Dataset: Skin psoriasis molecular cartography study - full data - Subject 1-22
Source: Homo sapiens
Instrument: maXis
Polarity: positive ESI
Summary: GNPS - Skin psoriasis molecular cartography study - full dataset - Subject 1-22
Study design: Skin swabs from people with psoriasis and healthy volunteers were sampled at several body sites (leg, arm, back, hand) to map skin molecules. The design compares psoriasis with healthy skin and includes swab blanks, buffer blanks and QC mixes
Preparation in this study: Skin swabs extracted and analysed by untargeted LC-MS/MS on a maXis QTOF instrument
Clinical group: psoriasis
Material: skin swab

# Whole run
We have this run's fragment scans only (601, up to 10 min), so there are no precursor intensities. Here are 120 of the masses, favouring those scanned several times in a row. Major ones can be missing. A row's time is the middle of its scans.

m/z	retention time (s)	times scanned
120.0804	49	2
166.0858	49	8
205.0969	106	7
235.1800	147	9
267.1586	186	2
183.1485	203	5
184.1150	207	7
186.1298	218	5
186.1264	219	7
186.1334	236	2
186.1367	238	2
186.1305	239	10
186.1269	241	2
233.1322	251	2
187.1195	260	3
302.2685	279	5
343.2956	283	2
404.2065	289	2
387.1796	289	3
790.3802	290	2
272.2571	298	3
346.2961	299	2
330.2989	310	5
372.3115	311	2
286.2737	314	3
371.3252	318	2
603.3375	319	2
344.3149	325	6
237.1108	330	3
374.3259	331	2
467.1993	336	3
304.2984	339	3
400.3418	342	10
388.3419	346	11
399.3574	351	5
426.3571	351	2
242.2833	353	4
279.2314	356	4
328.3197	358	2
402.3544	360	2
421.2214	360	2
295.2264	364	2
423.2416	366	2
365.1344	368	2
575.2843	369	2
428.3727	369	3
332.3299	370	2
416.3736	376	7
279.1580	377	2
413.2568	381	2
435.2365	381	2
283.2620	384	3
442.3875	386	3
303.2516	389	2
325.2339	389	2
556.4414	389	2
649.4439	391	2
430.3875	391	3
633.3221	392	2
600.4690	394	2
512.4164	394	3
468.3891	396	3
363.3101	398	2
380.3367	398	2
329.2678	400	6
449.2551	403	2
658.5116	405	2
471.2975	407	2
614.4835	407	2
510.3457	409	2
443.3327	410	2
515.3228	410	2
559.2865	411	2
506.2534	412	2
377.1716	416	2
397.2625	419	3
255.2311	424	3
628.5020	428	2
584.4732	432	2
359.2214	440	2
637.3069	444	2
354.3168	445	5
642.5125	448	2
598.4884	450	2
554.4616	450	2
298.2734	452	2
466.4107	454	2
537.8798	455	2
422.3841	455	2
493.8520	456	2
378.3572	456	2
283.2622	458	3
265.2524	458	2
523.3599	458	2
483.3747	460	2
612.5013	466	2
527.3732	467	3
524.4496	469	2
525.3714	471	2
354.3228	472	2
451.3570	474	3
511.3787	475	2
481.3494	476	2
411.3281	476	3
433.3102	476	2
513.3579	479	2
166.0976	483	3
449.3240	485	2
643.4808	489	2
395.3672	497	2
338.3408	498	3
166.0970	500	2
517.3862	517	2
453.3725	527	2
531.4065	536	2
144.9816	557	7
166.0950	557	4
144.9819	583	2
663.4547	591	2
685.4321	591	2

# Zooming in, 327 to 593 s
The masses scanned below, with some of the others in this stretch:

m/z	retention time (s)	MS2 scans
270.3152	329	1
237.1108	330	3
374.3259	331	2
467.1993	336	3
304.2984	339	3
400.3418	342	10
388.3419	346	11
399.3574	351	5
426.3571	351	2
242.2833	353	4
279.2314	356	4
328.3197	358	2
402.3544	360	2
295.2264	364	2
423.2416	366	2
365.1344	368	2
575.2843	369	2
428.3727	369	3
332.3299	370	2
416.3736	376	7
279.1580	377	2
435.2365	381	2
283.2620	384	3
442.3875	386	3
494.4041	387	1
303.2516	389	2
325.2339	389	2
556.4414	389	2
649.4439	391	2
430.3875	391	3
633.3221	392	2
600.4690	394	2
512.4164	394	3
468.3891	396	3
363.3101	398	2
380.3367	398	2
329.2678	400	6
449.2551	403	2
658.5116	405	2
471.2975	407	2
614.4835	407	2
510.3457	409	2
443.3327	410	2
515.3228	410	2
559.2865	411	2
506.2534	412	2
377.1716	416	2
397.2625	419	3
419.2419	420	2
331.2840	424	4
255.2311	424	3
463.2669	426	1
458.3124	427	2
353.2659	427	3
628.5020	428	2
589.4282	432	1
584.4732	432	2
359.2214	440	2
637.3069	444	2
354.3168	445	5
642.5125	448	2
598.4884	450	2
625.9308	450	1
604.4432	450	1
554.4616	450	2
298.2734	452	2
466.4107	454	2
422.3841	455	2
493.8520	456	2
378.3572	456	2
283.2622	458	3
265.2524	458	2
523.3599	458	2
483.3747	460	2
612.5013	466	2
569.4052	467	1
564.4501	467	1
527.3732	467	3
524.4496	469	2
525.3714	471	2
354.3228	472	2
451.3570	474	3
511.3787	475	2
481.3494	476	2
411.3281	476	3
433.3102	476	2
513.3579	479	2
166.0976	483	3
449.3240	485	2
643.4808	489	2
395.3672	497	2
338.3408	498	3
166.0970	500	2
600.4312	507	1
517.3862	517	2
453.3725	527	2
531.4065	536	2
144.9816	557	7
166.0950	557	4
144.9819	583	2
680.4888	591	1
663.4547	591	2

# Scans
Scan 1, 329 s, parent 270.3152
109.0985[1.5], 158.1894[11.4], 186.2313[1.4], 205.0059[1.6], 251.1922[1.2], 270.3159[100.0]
Composition C18H40N+; not identified further. Class: Organonitrogen compounds.
Assigned peaks:
  158.1894 C10H24N+
  270.3159 precursor

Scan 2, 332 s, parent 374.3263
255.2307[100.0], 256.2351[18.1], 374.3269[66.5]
[M]+ of C21H44NO4; a weak lead is bis(2-hydroxyethyl)-methyl-(2-tetradecanoyloxyethyl)azanium, CCCCCCCCCCCCCC(=O)OCC[N+](C)(CCO)CCO or something close to it.
Assigned peaks:
  255.2307 C16H31O2+
  374.3269 precursor

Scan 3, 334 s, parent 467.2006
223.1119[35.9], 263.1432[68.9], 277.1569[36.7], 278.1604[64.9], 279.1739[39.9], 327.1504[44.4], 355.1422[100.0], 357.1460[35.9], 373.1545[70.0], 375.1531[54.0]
Composition C25H33ClFO5+; not identified further. Class: Steroids and steroid derivatives.
Assigned peaks:
  263.1432 C16H20FO2+
  277.1569 C14H26ClO3+
  357.1460 C18H26ClO5+

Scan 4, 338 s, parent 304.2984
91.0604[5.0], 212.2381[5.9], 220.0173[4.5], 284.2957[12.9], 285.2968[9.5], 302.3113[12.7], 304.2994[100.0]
Composition C21H38N+; not identified further. A better scan would help confirm this.

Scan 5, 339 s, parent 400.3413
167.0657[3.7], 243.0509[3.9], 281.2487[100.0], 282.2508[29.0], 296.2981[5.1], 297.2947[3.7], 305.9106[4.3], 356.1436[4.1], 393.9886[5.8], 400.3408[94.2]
Tentative composition C23H46NO4+. A better scan would help confirm this.
Assigned peaks:
  281.2487 C18H33O2+
  400.3408 precursor

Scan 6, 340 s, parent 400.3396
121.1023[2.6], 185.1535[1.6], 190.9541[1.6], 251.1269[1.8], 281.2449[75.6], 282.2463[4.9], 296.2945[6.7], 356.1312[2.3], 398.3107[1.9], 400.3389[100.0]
Tentative composition C23H46NO4+. A better scan would help confirm this.

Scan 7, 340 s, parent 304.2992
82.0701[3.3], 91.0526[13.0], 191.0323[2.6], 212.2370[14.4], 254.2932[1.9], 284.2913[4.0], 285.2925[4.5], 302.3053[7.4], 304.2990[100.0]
Composition C21H38N+; not identified further. A better scan would help confirm this.

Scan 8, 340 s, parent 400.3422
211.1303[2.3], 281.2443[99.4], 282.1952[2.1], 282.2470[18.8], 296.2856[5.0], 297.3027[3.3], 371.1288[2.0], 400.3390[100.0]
Tentative composition C23H46NO4+. A better scan would help confirm this. Much of the strong signal is not assigned to this ion.

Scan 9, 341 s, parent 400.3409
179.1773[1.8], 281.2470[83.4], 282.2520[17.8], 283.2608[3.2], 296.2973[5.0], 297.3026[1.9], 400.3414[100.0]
Tentative composition C23H46NO4+. A better scan would help confirm this.
Assigned peaks:
  281.2470 C18H33O2+
  400.3414 precursor

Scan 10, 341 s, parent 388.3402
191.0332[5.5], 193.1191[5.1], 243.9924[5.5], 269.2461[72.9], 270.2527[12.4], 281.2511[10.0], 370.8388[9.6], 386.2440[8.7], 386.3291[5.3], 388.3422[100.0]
Composition C22H46NO4+; not identified further. A better scan would help confirm this.
Assigned peaks:
  269.2461 C17H33O2+
  388.3422 precursor

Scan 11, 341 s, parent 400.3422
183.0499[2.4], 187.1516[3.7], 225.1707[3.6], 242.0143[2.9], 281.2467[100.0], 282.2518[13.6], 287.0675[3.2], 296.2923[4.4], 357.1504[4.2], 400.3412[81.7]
Tentative composition C23H46NO4+. A better scan would help confirm this.
Assigned peaks:
  281.2467 C18H33O2+
  296.2923 C19H38NO+
  400.3412 precursor

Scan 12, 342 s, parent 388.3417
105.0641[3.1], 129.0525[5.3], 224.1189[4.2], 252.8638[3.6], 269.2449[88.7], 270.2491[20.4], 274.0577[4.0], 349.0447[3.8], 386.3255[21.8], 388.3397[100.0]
Composition C22H46NO4+; not identified further. A better scan would help confirm this.

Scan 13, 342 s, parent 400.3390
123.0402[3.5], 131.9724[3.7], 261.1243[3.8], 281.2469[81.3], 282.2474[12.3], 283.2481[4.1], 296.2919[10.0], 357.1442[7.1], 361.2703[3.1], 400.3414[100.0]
Tentative composition C23H46NO4+. A better scan would help confirm this.
Assigned peaks:
  281.2469 C18H33O2+
  400.3414 precursor

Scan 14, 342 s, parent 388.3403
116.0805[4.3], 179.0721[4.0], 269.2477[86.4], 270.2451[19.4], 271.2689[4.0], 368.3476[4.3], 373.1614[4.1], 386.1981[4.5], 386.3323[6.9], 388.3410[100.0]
Composition C22H46NO4+; not identified further. A better scan would help confirm this.
Assigned peaks:
  269.2477 C17H33O2+
  388.3410 precursor

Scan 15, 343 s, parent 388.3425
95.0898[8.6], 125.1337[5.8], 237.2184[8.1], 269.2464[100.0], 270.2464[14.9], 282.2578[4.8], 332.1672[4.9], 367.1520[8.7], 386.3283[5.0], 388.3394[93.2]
Composition C22H46NO4+; not identified further. A better scan would help confirm this.
Assigned peaks:
  269.2464 C17H33O2+
  388.3394 precursor

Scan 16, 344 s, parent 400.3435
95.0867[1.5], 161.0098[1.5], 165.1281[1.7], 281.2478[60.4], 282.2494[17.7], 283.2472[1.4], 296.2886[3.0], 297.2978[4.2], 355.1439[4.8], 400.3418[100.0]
Tentative composition C23H46NO4+. A better scan would help confirm this.
Assigned peaks:
  281.2478 C18H33O2+
  400.3418 precursor

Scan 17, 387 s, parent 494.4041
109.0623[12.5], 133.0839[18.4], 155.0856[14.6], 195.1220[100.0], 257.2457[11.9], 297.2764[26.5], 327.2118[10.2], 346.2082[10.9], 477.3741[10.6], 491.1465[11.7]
Tentative composition C26H56NO7+.
Assigned peaks:
  155.0856 C12H11+
  195.1220 C8H19O5+
  257.2457 C16H33O2+

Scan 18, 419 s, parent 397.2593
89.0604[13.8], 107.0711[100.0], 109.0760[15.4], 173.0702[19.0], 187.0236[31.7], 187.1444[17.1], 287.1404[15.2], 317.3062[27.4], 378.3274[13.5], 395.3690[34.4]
Composition C19H41O6S+; not identified further. A better scan would help confirm this.

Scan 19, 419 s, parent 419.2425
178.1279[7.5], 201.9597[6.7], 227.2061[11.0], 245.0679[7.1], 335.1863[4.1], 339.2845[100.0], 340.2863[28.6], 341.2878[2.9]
Likely formula C19H40O6S ([M+Na]+, ion C19H40NaO6S+). A better scan would help confirm this.
Assigned peaks:
  335.1863 C16H31O5S+
  339.2845 C19H40NaO3+ (SO3 lost)
Candidates for C19H40O6S [M+Na]+, with the chance of each:
  [(2R)-3-hexadecoxy-2-hydroxypropyl] hydrogen sulfate, CCCCCCCCCCCCCCCCOCC(O)COS(=O)(=O)O (8%)
  2-(2-pentadecoxyethoxy)ethyl hydrogen sulfate, CCCCCCCCCCCCCCCOCCOCCOS(=O)(=O)O (7%)
  1,3-bis(2-ethylhexoxy)propan-2-yl hydrogen sulfate, CCCCC(CC)COCC(COCC(CC)CCCC)OS(=O)(=O)O (6%)
  1,3-bis(6-methylheptoxy)propan-2-yl hydrogen sulfate, CC(C)CCCCCOCC(COCCCCCC(C)C)OS(=O)(=O)O (3%)
  something else (76%)

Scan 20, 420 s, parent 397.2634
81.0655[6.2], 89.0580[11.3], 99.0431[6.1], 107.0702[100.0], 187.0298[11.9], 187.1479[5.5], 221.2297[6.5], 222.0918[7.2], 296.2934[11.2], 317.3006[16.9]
Appears at about the same time as scan 19, and the two masses fit one molecule, C19H40O6S, as [M+Na]+ there and [M+H]+ here. That would make the ion C19H41O6S+.
Assigned peaks:
  99.0431 C5H7O2+
  107.0702 C4H11O3+
  187.1479 C14H19+

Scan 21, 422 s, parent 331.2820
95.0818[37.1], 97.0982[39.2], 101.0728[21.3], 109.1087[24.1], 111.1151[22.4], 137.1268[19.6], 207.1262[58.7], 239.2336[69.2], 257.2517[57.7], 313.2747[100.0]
Tentatively the lipid MG 16:0 (C19H38O4, [M+H]+). Much of the strong signal is not assigned to this ion.

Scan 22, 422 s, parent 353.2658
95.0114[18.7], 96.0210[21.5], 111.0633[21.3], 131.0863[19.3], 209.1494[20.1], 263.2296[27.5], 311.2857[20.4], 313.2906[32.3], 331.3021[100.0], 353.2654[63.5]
Elutes with scan 21, and the two masses fit one molecule, C19H38O4, as [M+H]+ there and [M+Na]+ here. The ion is then C19H38NaO4+.

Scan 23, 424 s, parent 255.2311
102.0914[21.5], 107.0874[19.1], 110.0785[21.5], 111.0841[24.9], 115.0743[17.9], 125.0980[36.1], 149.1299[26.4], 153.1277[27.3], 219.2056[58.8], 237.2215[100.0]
Likely formula C16H30O2 ([M+H]+, ion C16H31O2+). Much of the strong signal is not assigned to this ion.

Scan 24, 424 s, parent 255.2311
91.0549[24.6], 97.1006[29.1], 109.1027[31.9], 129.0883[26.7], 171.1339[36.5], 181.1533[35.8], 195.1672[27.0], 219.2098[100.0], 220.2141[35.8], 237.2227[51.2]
Likely formula C16H30O2 ([M+H]+, ion C16H31O2+). Much of the strong signal is not assigned to this ion.

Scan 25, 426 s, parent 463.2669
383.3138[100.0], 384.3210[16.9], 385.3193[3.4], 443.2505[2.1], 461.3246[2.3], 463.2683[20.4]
Likely 2-[2-(2-pentadecoxyethoxy)ethoxy]ethyl hydrogen sulfate, CCCCCCCCCCCCCCCOCCOCCOCCOS(=O)(=O)O or a close isomer (C21H44O7S, [M+Na]+). Class: Organic sulfuric acids and derivatives.
Assigned peaks:
  383.3138 C21H44NaO4+ (SO3 lost)
  463.2683 precursor

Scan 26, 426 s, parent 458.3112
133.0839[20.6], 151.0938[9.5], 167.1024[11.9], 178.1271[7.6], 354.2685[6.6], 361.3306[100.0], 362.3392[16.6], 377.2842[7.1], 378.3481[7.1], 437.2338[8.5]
Elutes with scan 25, and together they fit one molecule, C21H44O7S, as [M+Na]+ there and [M+NH4]+ here. [M+NH4]+ of C21H44O7S; a weak lead is 2-[2-(2-pentadecoxyethoxy)ethoxy]ethyl hydrogen sulfate, CCCCCCCCCCCCCCCOCCOCCOCCOS(=O)(=O)O or something close to it. A better scan would help confirm this.
Assigned peaks:
  178.1271 C8H20NOS+
  361.3306 C21H45O4+ (H3NO3S lost)

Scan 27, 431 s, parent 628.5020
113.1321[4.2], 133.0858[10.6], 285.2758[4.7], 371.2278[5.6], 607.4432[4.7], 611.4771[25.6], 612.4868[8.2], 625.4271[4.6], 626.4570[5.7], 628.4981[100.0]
Tentative composition C32H70NO10+. A better scan would help confirm this.

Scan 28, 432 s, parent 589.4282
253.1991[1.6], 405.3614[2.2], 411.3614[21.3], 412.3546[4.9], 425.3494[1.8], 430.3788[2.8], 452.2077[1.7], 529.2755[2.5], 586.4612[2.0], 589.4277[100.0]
[M+Na]+ of C30H62O9; a weak lead is CCCCCCCCCCCCCCOCCOCCOCCOCCOCCOCCOCCOCCO or something close to it. This ion alone may not settle the call.

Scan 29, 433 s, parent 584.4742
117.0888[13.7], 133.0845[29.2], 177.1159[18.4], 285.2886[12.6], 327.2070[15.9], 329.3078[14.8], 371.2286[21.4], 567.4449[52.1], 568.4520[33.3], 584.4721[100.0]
Comes out with scan 28, and together they fit one molecule, C30H62O9, as [M+Na]+ there and [M+NH4]+ here. So this ion is probably C30H66NO9+.

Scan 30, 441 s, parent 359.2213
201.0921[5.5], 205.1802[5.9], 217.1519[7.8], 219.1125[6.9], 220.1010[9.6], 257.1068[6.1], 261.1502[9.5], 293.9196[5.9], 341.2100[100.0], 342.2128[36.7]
Likely formula C22H30O4 ([M+H]+, ion C22H31O4+). A better scan would help confirm this.
Assigned peaks:
  201.0921 C13H13O2+
  205.1802 C11H25O3+
  261.1502 C16H21O3+ (C6H10O lost)
  341.2100 C22H29O3+ (H2O lost)
Candidates for C22H30O4 [M+H]+, with the chance of each:
  Cannabidiolic acid, C=C(C)C1CCC(C)=CC1c1c(O)cc(CCCCC)c(C(=O)O)c1O (19%)
  delta(9)-Tetrahydrocannabinolic acid, CCCCCc1cc2c(c(O)c1C(=O)O)C1C=C(C)CCC1C(C)(C)O2 (3%)
  something else (78%)

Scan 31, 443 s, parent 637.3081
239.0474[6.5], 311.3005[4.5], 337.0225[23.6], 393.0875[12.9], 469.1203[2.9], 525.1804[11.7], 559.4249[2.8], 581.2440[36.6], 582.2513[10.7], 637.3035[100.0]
Tentative composition C33H51O8P2+.
Assigned peaks:
  337.0225 C11H15O8P2+
  393.0875 C15H23O8P2+
  469.1203 C21H27O8P2+
  525.1804 C25H35O8P2+
  581.2440 C29H43O8P2+ (C4H8 lost)
  582.2513 C29H44O8P2+•
  637.3035 precursor
Candidates for C33H50O8P2 [M+H]+, with the chance of each:
  CC(C)(C)c1ccc(OP2(=O)OCC3(CO2)COP(=O)(Oc2ccc(C(C)(C)C)cc2C(C)(C)C)OC3)c(C(C)(C)C)c1 (47%)
  something else (53%)

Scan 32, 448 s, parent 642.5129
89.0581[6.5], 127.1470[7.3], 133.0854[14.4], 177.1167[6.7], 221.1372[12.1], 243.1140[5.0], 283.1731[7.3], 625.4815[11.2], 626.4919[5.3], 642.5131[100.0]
Tentative composition C33H72NO10+.

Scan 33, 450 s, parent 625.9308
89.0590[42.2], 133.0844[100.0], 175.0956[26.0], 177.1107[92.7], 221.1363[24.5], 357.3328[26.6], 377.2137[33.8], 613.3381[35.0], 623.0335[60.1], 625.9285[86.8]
By mass alone: 89.0590 C4H9O2+. No formula scored well. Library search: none.

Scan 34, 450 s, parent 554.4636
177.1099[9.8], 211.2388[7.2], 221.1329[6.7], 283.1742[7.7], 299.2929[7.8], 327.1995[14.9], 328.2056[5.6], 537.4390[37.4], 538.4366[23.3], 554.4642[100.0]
Tentative composition C29H64NO8+. This ion alone may not settle the call.

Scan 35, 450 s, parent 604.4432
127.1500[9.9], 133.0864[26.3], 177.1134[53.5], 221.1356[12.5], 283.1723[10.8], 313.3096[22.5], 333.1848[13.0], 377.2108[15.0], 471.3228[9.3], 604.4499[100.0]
Tentative composition C30H63NNaO9+. This ion alone may not settle the call.

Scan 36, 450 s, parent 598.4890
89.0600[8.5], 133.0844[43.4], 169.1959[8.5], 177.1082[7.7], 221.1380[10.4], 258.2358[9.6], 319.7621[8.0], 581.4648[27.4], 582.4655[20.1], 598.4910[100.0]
Tentative composition C31H68NO9+.

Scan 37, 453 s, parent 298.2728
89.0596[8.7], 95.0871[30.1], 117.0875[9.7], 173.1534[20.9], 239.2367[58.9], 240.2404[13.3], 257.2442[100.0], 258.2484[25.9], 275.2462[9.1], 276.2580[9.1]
Composition C18H36NO2+; not identified further. A better scan would help confirm this. Much of the strong signal is not assigned to this ion.

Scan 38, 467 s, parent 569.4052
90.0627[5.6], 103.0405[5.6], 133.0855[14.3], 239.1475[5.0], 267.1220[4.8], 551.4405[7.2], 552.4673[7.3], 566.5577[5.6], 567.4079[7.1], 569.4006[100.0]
No formula scored well. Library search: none.

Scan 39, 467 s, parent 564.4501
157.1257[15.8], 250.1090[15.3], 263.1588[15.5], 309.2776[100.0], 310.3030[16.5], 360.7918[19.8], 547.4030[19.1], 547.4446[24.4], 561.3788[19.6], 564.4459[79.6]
Tentative composition C30H62NO8+. A better scan would help confirm this.

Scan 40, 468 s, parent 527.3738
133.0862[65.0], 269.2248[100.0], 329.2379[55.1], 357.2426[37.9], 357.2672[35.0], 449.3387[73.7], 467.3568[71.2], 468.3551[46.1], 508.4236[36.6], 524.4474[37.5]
Tentative composition C33H51O5+. A better scan would help confirm this. Much of the strong signal is not assigned to this ion.

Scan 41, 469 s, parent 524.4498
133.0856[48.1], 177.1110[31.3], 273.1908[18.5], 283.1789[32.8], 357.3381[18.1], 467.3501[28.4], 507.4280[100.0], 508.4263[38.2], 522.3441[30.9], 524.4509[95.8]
Tentative composition C28H62NO7+.

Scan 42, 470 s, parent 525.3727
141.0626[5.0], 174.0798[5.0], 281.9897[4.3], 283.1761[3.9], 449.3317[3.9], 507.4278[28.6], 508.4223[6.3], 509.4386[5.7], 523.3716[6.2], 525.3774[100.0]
No formula scored well. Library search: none.

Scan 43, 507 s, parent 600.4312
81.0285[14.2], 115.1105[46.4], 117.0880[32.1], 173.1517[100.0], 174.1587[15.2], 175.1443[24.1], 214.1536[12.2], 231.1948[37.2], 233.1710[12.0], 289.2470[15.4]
By mass alone: 174.1587 C8H20N3O+. No formula scored well. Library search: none.

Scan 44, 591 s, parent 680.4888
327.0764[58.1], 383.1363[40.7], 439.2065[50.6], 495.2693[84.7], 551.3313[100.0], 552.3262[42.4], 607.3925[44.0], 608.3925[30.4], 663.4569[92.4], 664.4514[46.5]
Tentative formulas, best first: C35H71NO9P+ 0.17. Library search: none.

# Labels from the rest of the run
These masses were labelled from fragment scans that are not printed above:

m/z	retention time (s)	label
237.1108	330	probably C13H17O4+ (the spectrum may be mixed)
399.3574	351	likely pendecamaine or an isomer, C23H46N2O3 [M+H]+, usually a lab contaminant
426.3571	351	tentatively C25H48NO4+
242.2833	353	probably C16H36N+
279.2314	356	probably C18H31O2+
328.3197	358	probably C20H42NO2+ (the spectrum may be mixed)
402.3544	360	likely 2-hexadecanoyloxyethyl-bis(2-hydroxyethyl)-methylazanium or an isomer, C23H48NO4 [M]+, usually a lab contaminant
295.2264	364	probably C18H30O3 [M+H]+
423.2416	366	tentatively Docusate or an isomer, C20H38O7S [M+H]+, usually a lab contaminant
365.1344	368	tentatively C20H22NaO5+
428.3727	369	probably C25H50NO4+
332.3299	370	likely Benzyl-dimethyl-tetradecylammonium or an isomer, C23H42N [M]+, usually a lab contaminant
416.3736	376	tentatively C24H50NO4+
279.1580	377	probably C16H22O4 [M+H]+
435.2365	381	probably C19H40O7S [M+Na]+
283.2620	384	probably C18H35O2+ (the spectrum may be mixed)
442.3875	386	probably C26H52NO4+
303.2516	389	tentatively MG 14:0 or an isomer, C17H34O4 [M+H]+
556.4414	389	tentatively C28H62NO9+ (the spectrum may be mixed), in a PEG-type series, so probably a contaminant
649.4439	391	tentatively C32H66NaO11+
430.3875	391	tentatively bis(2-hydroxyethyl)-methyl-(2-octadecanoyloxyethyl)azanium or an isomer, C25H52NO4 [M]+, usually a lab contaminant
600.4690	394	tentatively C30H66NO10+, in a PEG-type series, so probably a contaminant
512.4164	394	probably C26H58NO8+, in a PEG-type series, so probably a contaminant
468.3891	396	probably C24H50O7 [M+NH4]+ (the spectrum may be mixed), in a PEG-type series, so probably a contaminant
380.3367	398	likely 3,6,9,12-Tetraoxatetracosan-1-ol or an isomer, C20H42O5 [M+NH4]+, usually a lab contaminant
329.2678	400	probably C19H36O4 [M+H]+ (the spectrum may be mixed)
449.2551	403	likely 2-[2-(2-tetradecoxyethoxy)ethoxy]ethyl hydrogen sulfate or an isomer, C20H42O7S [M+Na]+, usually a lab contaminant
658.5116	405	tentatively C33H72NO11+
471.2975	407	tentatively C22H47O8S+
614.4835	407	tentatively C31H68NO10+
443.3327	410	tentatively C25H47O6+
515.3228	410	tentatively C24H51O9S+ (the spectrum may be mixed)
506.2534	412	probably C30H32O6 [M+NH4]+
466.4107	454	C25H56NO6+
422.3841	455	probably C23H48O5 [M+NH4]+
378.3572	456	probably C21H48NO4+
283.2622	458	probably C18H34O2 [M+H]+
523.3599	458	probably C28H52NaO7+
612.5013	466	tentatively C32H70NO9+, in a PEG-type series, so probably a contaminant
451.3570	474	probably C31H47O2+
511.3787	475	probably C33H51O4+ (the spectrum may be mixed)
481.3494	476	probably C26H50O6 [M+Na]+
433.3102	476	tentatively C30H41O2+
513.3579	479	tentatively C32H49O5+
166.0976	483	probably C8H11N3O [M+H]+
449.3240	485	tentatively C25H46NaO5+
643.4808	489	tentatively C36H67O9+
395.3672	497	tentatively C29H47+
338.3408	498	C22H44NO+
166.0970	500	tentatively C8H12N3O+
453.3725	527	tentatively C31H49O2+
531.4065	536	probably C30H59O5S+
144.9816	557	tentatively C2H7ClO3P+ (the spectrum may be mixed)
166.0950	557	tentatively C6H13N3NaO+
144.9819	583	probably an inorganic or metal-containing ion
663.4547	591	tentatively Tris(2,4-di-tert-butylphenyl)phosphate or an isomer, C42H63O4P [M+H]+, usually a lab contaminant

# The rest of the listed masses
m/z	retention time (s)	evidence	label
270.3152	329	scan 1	C18H40N+
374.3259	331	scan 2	tentatively bis(2-hydroxyethyl)-methyl-(2-tetradecanoyloxyethyl)azanium or an isomer, C21H44NO4 [M]+, usually a lab contaminant
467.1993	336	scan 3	C25H33ClFO5+
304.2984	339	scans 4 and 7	probably C21H38N+
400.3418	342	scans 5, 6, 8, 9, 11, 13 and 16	tentatively C23H46NO4+
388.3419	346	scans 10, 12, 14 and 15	probably C22H46NO4+
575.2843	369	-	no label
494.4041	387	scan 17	tentatively C26H56NO7+
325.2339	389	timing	probably [M+Na]+ of the molecule that gives 303.2516 (tentatively MG 14:0 or an isomer)
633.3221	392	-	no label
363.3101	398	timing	probably [M+H]+ of the molecule that gives 380.3367 (likely 3,6,9,12-Tetraoxatetracosan-1-ol or an isomer), usually a lab contaminant
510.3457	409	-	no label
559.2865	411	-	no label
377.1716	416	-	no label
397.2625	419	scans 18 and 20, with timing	probably [M+H]+ of the molecule that gives 419.2419 (C19H40O6S)
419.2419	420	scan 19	probably C19H40O6S [M+Na]+
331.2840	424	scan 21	tentatively MG 16:0, C19H38O4 [M+H]+ (the spectrum may be mixed)
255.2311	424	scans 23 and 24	probably C16H30O2 [M+H]+ (the spectrum may be mixed)
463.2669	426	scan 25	likely 2-[2-(2-pentadecoxyethoxy)ethoxy]ethyl hydrogen sulfate or an isomer, C21H44O7S [M+Na]+, usually a lab contaminant
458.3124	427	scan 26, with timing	probably [M+NH4]+ of the molecule that gives 463.2669 (C21H44O7S), usually a lab contaminant
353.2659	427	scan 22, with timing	probably [M+Na]+ of the molecule that gives 331.2840 (tentatively MG 16:0)
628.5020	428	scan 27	tentatively C32H70NO10+
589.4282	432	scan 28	tentatively CCCCCCCCCCCCCCOCCOCCOCCOCCOCCOCCOCCOCCO or an isomer, C30H62O9 [M+Na]+, usually a lab contaminant
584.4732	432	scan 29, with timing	probably [M+NH4]+ of the molecule that gives 589.4282 (tentatively CCCCCCCCCCCCCCOCCOCCOCCOCCOCCOCCOCCOCCO or an isomer), usually a lab contaminant
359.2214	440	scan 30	probably C22H30O4 [M+H]+
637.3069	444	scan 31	tentatively C33H51O8P2+
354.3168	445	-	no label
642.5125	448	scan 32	tentatively C33H72NO10+
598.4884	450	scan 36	tentatively C31H68NO9+
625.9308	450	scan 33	no label
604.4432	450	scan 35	tentatively C30H63NNaO9+
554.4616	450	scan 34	tentatively C29H64NO8+
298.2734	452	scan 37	probably C18H36NO2+ (the spectrum may be mixed)
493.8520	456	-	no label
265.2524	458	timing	probably [M+H-H2O]+ of the molecule that gives 283.2622 (C18H34O2)
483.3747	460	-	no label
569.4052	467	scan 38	no label
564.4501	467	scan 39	tentatively C30H62NO8+
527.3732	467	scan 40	tentatively C33H51O5+ (the spectrum may be mixed)
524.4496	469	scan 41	tentatively C28H62NO7+, in a PEG-type series, so probably a contaminant
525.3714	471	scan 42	no label
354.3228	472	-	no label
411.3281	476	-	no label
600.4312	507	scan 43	no label
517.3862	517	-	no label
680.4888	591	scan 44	no label

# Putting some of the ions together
- At 389 s, 2 masses probably come from one molecule, tentatively MG 14:0 or an isomer (C17H34O4): 303.2516 [M+H]+ and 325.2339 [M+Na]+.
- At 398 s, 2 masses probably come from one molecule, likely 3,6,9,12-Tetraoxatetracosan-1-ol or an isomer (C20H42O5), usually a lab contaminant: 380.3367 [M+NH4]+ and 363.3101 [M+H]+.
- At 420 s, 2 masses probably come from one molecule, C19H40O6S: 419.2419 [M+Na]+ and 397.2625 [M+H]+.
- At 424 s, 2 masses probably come from one molecule, tentatively MG 16:0 (C19H38O4): 331.2840 [M+H]+ and 353.2659 [M+Na]+.
- At 426 s, 2 masses probably come from one molecule, likely 2-[2-(2-pentadecoxyethoxy)ethoxy]ethyl hydrogen sulfate or an isomer (C21H44O7S), usually a lab contaminant: 463.2669 [M+Na]+ and 458.3124 [M+NH4]+.
- At 432 s, 2 masses probably come from one molecule, tentatively CCCCCCCCCCCCCCOCCOCCOCCOCCOCCOCCOCCOCCO or an isomer (C30H62O9), usually a lab contaminant: 589.4282 [M+Na]+ and 584.4732 [M+NH4]+.
- At 458 s, 2 masses probably come from one molecule, C18H34O2: 283.2622 [M+H]+ and 265.2524 [M+H-H2O]+.